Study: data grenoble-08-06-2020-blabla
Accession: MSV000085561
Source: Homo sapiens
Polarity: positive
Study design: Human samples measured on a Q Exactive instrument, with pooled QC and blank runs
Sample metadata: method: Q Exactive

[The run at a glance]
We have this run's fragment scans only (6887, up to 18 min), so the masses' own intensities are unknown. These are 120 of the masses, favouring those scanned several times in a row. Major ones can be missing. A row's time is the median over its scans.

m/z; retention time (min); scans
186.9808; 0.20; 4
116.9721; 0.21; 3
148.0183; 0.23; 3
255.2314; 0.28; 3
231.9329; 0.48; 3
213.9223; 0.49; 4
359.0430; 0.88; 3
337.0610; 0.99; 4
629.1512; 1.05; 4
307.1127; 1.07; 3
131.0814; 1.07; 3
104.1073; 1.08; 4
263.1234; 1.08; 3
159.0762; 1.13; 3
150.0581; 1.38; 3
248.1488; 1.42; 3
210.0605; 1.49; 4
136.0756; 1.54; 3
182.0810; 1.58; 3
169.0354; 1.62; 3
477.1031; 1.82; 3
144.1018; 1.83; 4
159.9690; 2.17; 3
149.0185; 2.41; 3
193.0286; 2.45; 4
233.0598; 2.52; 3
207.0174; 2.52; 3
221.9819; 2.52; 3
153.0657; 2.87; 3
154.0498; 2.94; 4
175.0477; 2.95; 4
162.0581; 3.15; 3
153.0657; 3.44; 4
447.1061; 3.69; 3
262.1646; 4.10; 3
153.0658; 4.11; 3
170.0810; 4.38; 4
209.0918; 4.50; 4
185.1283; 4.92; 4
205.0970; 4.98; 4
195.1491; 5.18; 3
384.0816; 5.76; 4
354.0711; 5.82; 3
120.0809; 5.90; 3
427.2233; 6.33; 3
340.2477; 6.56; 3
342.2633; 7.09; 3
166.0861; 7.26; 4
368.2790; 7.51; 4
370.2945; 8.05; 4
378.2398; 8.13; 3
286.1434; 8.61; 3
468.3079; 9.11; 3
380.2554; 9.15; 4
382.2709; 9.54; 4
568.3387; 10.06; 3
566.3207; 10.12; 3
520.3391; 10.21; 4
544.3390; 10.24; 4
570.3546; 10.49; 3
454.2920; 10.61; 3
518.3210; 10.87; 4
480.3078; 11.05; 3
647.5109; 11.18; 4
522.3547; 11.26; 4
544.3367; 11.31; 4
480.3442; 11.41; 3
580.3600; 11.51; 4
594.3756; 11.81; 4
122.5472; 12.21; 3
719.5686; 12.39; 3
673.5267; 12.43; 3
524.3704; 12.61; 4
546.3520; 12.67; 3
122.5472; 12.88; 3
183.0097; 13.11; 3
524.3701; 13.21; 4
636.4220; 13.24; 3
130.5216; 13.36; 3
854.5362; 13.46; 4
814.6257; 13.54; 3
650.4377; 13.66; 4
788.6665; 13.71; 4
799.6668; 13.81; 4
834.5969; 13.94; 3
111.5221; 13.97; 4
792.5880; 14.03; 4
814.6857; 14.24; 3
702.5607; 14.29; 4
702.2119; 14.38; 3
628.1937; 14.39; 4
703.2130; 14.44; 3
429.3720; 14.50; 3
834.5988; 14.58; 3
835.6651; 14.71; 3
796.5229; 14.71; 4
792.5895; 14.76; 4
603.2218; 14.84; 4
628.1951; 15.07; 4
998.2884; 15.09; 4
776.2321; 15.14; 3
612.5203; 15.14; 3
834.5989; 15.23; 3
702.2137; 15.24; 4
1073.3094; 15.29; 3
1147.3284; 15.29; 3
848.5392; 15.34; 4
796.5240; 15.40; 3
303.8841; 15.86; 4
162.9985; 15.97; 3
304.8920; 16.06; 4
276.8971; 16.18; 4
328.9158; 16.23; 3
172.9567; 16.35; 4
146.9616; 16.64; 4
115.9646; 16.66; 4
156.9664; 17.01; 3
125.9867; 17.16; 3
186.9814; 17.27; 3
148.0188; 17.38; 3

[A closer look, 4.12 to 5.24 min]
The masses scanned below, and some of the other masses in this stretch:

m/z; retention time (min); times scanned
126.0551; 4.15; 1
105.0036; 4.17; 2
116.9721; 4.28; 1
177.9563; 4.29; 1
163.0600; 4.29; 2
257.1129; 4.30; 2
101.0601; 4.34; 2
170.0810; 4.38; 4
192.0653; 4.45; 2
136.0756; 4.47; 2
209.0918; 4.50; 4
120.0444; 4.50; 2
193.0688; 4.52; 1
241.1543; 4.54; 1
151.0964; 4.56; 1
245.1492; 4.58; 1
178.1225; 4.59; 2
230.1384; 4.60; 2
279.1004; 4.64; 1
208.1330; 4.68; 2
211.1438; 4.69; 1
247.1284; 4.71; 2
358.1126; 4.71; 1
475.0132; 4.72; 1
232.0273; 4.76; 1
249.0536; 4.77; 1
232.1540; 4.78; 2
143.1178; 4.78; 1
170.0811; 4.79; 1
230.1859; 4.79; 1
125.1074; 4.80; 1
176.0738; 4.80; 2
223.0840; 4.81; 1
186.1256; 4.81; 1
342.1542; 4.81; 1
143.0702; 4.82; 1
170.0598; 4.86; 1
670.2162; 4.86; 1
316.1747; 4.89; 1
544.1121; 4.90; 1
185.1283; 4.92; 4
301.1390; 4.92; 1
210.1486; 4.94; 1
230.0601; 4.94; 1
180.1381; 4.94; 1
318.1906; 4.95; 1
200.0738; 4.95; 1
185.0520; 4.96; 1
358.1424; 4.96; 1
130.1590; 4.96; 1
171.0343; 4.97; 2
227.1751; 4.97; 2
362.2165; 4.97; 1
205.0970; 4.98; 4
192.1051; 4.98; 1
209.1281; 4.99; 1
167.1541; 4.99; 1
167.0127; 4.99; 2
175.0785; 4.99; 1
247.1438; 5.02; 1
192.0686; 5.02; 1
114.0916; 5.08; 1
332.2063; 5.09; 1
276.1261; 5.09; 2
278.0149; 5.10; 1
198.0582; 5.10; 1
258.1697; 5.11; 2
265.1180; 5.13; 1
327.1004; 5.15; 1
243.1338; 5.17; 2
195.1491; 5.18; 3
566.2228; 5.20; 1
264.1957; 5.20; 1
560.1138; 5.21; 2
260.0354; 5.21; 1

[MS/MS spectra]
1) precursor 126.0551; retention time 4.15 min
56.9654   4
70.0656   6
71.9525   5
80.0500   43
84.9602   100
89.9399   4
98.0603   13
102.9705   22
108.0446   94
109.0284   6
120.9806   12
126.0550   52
C6H8NO2+; most likely C6H7NO2 as [M+H]+. No structure assigned. Class: Phenols.
Structure candidates for C6H7NO2 [M+H]+, most likely first: 4-aminobenzene-1,3-diol, Nc1ccc(O)cc1O (0.09); 4-Aminocatechol, Nc1ccc(O)c(O)c1 (0.09); 3-aminobenzene-1,2-diol, Nc1cccc(O)c1O (0.07); 2-aminobenzene-1,3-diol, Nc1c(O)cccc1O (0.05); aminohydroquinone, Nc1cc(O)ccc1O (0.04); something else (0.66)
Peaks: 126.0550: precursor; 109.0284: C6H5O2+ (loss of NH3); 108.0446: C6H6NO+ (loss of H2O); 98.0603: C5H8NO+ (loss of CO); 80.0500: C5H6N+ (loss of CH2O2); 70.0656: C4H8N+ (loss of C2O2)

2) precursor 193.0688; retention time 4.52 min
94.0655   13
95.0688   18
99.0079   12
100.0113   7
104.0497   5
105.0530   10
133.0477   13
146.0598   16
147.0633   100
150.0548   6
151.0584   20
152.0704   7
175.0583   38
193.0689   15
The ion is C10H10NO3+. The selected precursor is its M+1 isotope peak.

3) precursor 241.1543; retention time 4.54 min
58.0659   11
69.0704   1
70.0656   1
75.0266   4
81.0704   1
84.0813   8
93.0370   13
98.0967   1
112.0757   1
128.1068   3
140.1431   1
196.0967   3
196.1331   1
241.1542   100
The ion is C12H21N2O3+. Another ion of the same compound would help confirm this.
Peaks: 241.1542: precursor; 196.1331: C11H18NO2+ (loss of CH3NO); 196.0967: C10H14NO3+ (loss of C2H7N); 140.1431: C9H18N+; 128.1068: C7H14NO+; 112.0757: C6H10NO+; 98.0967: C6H12N+; 84.0813: C5H10N+; 81.0704: C6H9+; 70.0656: C4H8N+; 69.0704: C5H9+; 58.0659: C3H8N+

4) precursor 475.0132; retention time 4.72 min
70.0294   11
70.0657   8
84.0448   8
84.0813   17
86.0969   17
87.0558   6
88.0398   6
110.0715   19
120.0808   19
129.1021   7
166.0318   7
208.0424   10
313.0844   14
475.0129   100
No confident match or formula.

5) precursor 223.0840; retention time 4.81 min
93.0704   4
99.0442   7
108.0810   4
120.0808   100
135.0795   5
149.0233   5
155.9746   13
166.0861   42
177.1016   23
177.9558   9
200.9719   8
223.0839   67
[M+K]+ of C9H16N2O2, probably N-[3-(2-oxopyrrolidin-1-yl)propyl]acetamide, CC(=O)NCCCN1CCCC1=O. Another ion of the same compound would help confirm this.
Peaks: 223.0839: precursor; 166.0861: C9H12NO2+; 120.0808: C8H10N+; 108.0810: C7H10N+; 99.0442: C5H7O2+; 93.0704: C7H9+

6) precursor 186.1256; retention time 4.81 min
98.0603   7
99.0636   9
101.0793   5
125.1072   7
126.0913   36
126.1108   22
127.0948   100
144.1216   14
Not annotated.

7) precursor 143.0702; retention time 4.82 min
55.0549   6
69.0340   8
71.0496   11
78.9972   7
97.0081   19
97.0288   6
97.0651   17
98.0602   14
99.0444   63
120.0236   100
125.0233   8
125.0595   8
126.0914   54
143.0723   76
C7H11O3+; most likely C7H10O3 as [M+H]+. No structure assigned.

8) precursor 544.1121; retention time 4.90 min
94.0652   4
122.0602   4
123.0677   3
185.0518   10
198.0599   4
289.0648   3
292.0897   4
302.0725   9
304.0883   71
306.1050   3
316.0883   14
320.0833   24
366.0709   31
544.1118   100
Unknown.

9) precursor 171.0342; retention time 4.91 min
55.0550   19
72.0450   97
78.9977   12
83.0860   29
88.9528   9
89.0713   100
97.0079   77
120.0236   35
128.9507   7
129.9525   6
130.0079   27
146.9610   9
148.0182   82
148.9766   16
Not annotated.

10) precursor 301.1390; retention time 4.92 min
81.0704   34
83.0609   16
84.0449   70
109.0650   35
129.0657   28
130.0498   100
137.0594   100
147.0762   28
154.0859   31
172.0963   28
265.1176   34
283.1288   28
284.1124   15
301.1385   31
C13H21N2O6+; most likely C13H20N2O6 as [M+H]+. No structure assigned.
Peaks: 301.1385: precursor; 283.1288: C13H19N2O5+ (loss of H2O); 172.0963: C8H14NO3+; 154.0859: C8H12NO2+; 147.0762: C5H11N2O3+; 137.0594: C8H9O2+; 130.0498: C5H8NO3+; 129.0657: C5H9N2O2+; 109.0650: C7H9O+; 84.0449: C4H6NO+; 83.0609: C4H7N2+; 81.0704: C6H9+

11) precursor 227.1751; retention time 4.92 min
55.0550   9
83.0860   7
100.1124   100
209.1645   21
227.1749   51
The ion is C12H23N2O2+.
Peaks: 227.1749: precursor; 209.1645: C12H21N2O+ (loss of H2O); 100.1124: C6H14N+; 83.0860: C6H11+; 55.0550: C4H7+

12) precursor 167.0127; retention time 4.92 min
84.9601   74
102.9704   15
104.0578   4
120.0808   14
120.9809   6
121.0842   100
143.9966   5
Likely inorganic or metal-containing ion. This scan alone may not settle the call.

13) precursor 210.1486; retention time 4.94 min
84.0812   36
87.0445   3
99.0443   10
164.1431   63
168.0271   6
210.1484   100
The ion is C12H20NO2+.
Peaks: 210.1484: precursor; 164.1431: C11H18N+ (loss of CH2O2); 99.0443: C5H7O2+; 87.0445: C4H7O2+; 84.0812: C5H10N+

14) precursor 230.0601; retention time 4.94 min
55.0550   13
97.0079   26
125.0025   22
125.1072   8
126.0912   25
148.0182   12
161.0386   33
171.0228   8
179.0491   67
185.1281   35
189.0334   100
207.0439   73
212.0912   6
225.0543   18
Unassigned.

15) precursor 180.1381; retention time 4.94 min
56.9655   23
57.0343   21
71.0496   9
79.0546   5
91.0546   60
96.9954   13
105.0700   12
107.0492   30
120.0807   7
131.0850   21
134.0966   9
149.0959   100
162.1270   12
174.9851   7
The ion is C11H18NO+. Class: Benzene and substituted derivatives.
Peaks: 149.0959: C10H13O+ (loss of CH5N); 134.0966: C9H12N+ (loss of C2H6O); 131.0850: C10H11+; 120.0807: C8H10N+ (loss of C3H8O); 107.0492: C7H7O+ (loss of C4H11N); 105.0700: C8H9+ (loss of C3H9NO); 91.0546: C7H7+ (loss of C4H11NO); 79.0546: C6H7+; 71.0496: C4H7O+; 57.0343: C3H5O+

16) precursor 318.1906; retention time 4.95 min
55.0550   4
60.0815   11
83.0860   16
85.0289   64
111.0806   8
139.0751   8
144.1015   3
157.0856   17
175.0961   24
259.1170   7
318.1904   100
Tentatively the lipid CAR 8:1;O2 (C15H27NO6, [M+H]+).
Peaks: 318.1904: precursor; 175.0961: C8H15O4+; 157.0856: C8H13O3+; 144.1015: C7H14NO2+; 139.0751: C8H11O2+; 111.0806: C7H11O+; 85.0289: C4H5O2+; 83.0860: C6H11+; 60.0815: C3H10N+; 55.0550: C4H7+

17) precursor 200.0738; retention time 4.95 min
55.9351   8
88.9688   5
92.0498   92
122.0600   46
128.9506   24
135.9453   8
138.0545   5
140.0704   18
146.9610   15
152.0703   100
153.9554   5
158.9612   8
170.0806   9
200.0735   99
[M+H]+ of C9H13NO2S, probably 3,4-dimethoxy-2-(methylsulfanylmethyl)pyridine, COc1ccnc(CSC)c1OC.
Structure candidates for C9H13NO2S [M+H]+, most likely first: 3,4-dimethoxy-2-(methylsulfanylmethyl)pyridine, COc1ccnc(CSC)c1OC (0.73); something else (0.27)
Peaks: 200.0735: precursor; 152.0703: C8H10NO2+ (loss of CH4S); 140.0704: C7H10NO2+ (piece *c1nccc(OC)c1OC); 138.0545: C7H8NO2+ (piece *c1nccc(OC)c1OC); 122.0600: C7H8NO+ (loss of C2H6OS); 92.0498: C6H6N+; 88.9688: C2HO2S+

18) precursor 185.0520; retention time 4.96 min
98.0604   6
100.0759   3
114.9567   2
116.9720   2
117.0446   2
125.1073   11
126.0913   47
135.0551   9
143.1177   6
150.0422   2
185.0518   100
No confident match or formula.

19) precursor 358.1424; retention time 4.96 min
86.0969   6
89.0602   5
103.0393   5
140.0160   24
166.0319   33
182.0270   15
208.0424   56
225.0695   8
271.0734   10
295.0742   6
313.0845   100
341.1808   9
C15H24N3O5S+; most likely C15H20N2O5S as [M+NH4]+. No structure assigned. This scan alone may not settle the call.
Peaks: 225.0695: C10H13N2O2S+; 208.0424: C10H10NO2S+; 182.0270: C8H8NO2S+; 166.0319: C8H8NOS+; 140.0160: C6H6NOS+; 103.0393: C4H7O3+; 89.0602: C4H9O2+; 86.0969: C5H12N+

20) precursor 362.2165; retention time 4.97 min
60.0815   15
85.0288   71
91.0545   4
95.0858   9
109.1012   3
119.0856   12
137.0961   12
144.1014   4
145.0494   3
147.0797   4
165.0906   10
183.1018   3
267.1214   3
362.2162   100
Tentatively the lipid CAR 10:1;O3 (C17H31NO7, [M+H]+).
Peaks: 362.2162: precursor; 183.1018: C10H15O3+; 165.0906: C10H13O2+; 145.0494: C6H9O4+; 144.1014: C7H14NO2+; 137.0961: C9H13O+; 119.0856: C9H11+; 109.1012: C8H13+; 95.0858: C7H11+; 91.0545: C7H7+; 85.0288: C4H5O2+; 60.0815: C3H10N+

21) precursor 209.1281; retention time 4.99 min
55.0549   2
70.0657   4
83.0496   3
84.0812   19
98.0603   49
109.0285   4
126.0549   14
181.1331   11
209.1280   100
The ion is C11H17N2O2+.
Peaks: 209.1280: precursor; 181.1331: C10H17N2O+ (loss of CO); 126.0549: C6H8NO2+ (loss of C5H9N); 109.0285: C6H5O2+; 98.0603: C5H8NO+; 84.0812: C5H10N+; 83.0496: C5H7O+; 70.0657: C4H8N+; 55.0549: C4H7+

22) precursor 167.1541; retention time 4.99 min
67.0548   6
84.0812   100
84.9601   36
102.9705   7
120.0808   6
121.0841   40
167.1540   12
The ion is C10H19N2+.
Peaks: 167.1540: precursor; 84.0812: C5H10N+ (loss of C5H9N); 67.0548: C5H7+

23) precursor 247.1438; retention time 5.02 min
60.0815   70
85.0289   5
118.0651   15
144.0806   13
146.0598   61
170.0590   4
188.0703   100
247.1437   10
Hypaphorine, C14H18N2O2, [M+H]+, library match (level 2). SMILES C[N+](C)(C)C(Cc1c[nH]c2ccccc12)C(=O)[O-].
Peaks: 247.1437: precursor; 188.0703: C11H10NO2+ (loss of C3H9N); 146.0598: C9H8NO+; 144.0806: C10H10N+; 118.0651: C8H8N+ (piece *c1c[nH]c2ccccc12); 60.0815: C3H10N+ protonated trimethylamine

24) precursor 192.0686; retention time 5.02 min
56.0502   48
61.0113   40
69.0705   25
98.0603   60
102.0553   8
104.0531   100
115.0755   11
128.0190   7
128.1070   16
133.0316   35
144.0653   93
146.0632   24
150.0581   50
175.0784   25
Level 2: N-acetyl-dl-methionine | C7H13NO3S | [M+H]+ | OC(=O)C(CCSC)NC(C)=O Could also be CCCC(=O)NC(CS)C(=O)O.
Peaks: 150.0581: C5H12NO2S+ (loss of C2H2O); 146.0632: C6H12NOS+ (loss of CH2O2); 144.0653: C6H10NO3+ (loss of CH4S); 133.0316: C5H9O2S+ (loss of C2H5NO); 104.0531: C4H10NS+ (loss of C3H4O3); 102.0553: C4H8NO2+ (loss of C3H6OS); 98.0603: C5H8NO+ (loss of C2H6O2S); 61.0113: C2H5S+; 56.0502: C3H6N+

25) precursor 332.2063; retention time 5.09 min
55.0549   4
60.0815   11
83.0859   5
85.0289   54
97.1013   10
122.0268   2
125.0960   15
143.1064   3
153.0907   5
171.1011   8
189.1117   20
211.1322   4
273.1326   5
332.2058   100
acylcarnitine; CAR 9:1;O2; C16H29NO6; [M+H]+. The places of the oxygens and of any double bond are not determined.
Peaks: 332.2058: precursor; 189.1117: C9H17O4+; 171.1011: C9H15O3+; 153.0907: C9H13O2+; 143.1064: C8H15O2+; 125.0960: C8H13O+; 97.1013: C7H13+; 85.0289: C4H5O2+; 83.0859: C6H11+; 60.0815: C3H10N+; 55.0549: C4H7+

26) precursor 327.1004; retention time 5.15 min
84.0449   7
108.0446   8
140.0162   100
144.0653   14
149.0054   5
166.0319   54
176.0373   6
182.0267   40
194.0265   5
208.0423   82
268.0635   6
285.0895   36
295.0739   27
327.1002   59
C14H19N2O5S+; most likely C14H18N2O5S as [M+H]+. No structure assigned. Class: Carboxylic acids and derivatives.
Structure candidates for C14H18N2O5S [M+H]+, most likely first: COC(=O)C(CSc1cc(NC(C)=O)ccc1O)NC(C)=O (in silico) (0.22); something else (0.78)
Peaks: 327.1002: precursor; 268.0635: C12H14NO4S+ (loss of C2H5NO); 208.0423: C10H10NO2S+; 194.0265: C9H8NO2S+; 182.0267: C8H8NO2S+; 166.0319: C8H8NOS+; 149.0054: C8H5OS+; 144.0653: C6H10NO3+; 140.0162: C6H6NOS+; 108.0446: C6H6NO+; 84.0449: C4H6NO+

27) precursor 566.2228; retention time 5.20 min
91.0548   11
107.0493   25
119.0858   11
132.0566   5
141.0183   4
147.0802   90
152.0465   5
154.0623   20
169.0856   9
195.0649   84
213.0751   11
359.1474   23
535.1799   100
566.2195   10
Best ion formula, uncertain: C27H36NO12+.
Peaks: 566.2195: precursor; 195.0649: C10H11O4+; 169.0856: C9H13O3+; 154.0623: C8H10O3+•; 147.0802: C10H11O+; 141.0183: C6H5O4+; 119.0858: C9H11+; 107.0493: C7H7O+; 91.0548: C7H7+

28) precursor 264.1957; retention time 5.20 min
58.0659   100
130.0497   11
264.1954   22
[M+H]+ of C16H25NO2; best candidate, uncertain: Tramadol, COc1cccc(C2(O)CCCCC2CN(C)C)c1.
Structure candidates for C16H25NO2 [M+H]+, most likely first: Tramadol, COc1cccc(C2(O)CCCCC2CN(C)C)c1 (0.53); Desvenlafaxine, CN(C)CC(c1ccc(O)cc1)C1(O)CCCCC1 (0.11); CC1CCCC(CN(C)C)C1(O)c1cccc(O)c1 (0.06); CC1CCC(CN(C)C)C(O)(c2cccc(O)c2)C1 (0.03); something else (0.27)
Peaks: 264.1954: precursor; 58.0659: C3H8N+

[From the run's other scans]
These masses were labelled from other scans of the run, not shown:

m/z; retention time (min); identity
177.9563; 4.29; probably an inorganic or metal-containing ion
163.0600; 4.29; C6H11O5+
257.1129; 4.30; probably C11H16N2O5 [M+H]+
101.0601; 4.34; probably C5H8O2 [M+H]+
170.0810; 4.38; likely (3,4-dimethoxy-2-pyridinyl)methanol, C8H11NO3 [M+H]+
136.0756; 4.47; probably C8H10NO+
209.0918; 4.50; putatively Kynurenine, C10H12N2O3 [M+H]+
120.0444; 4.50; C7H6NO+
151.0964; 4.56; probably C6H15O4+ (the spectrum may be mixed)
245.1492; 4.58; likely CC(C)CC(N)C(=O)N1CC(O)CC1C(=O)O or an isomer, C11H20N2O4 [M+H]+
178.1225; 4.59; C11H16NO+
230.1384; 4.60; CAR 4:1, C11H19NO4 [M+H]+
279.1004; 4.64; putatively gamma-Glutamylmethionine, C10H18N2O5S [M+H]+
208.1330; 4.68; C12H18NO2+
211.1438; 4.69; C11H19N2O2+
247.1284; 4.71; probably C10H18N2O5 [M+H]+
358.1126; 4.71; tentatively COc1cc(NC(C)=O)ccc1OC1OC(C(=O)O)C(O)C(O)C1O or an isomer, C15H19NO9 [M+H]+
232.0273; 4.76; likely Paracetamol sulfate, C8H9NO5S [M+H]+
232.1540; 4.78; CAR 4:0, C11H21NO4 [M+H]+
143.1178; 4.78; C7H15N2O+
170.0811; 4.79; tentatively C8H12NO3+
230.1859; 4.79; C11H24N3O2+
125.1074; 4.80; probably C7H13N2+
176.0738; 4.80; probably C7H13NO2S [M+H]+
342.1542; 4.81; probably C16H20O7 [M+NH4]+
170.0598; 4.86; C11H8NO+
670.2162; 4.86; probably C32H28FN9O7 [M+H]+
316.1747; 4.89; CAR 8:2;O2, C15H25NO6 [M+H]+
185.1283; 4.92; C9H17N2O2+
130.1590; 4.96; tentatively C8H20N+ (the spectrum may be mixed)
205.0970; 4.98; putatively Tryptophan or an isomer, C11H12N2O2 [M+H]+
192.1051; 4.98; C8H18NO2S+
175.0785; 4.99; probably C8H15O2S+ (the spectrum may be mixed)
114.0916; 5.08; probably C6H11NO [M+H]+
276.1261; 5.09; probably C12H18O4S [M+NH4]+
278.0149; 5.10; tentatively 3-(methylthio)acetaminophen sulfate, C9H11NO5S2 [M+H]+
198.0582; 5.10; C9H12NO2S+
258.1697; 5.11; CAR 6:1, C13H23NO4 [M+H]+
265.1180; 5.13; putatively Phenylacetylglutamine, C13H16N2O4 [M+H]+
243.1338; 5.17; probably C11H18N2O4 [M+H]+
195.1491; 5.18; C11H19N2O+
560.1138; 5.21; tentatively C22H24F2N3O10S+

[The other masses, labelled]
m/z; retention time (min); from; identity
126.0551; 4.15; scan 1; probably C6H7NO2 [M+H]+
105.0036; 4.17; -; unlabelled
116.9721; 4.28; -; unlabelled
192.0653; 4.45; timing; probably [M+H-NH3]+ of the molecule that gives 209.0918 (putatively Kynurenine)
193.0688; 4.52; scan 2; perhaps an isotope peak of C10H10NO3+
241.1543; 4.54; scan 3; probably C12H21N2O3+
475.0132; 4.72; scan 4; unlabelled
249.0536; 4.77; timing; probably [M+NH4]+ of the molecule that gives 232.0273 (likely Paracetamol sulfate)
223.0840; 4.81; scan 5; likely N-[3-(2-oxopyrrolidin-1-yl)propyl]acetamide, C9H16N2O2 [M+K]+
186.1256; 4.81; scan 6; unlabelled
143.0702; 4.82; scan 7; probably C7H10O3 [M+H]+
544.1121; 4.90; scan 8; unlabelled
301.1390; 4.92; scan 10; probably C13H20N2O6 [M+H]+
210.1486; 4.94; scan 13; C12H20NO2+
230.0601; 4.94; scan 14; unlabelled
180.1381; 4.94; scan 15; C11H18NO+
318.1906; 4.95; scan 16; tentatively CAR 8:1;O2, C15H27NO6 [M+H]+
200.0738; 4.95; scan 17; likely 3,4-dimethoxy-2-(methylsulfanylmethyl)pyridine, C9H13NO2S [M+H]+
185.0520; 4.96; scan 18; unlabelled
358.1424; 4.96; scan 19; probably C15H20N2O5S [M+NH4]+
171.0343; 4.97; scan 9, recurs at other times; unlabelled (perhaps background, or a peak's tail)
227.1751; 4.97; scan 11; C12H23N2O2+
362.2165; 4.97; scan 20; tentatively CAR 10:1;O3, C17H31NO7 [M+H]+
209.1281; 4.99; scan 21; C11H17N2O2+
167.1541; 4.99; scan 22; C10H19N2+
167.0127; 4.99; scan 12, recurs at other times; probably an inorganic or metal-containing ion (perhaps background, or a peak's tail)
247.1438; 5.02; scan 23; putatively Hypaphorine, C14H18N2O2 [M+H]+
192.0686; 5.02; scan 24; putatively N-acetyl-dl-methionine or an isomer, C7H13NO3S [M+H]+
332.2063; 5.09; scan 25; CAR 9:1;O2, C16H29NO6 [M+H]+
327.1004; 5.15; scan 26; probably C14H18N2O5S [M+H]+
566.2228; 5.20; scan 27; tentatively C27H36NO12+
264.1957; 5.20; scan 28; tentatively Tramadol, C16H25NO2 [M+H]+
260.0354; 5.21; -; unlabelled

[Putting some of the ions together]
- At 4.50 min, 2 masses probably come from one molecule, putatively Kynurenine (C10H12N2O3): 209.0918 [M+H]+ and 192.0653 [M+H-NH3]+.
- At 4.76 min, 2 masses probably come from one molecule, likely Paracetamol sulfate (C8H9NO5S): 232.0273 [M+H]+ and 249.0536 [M+NH4]+.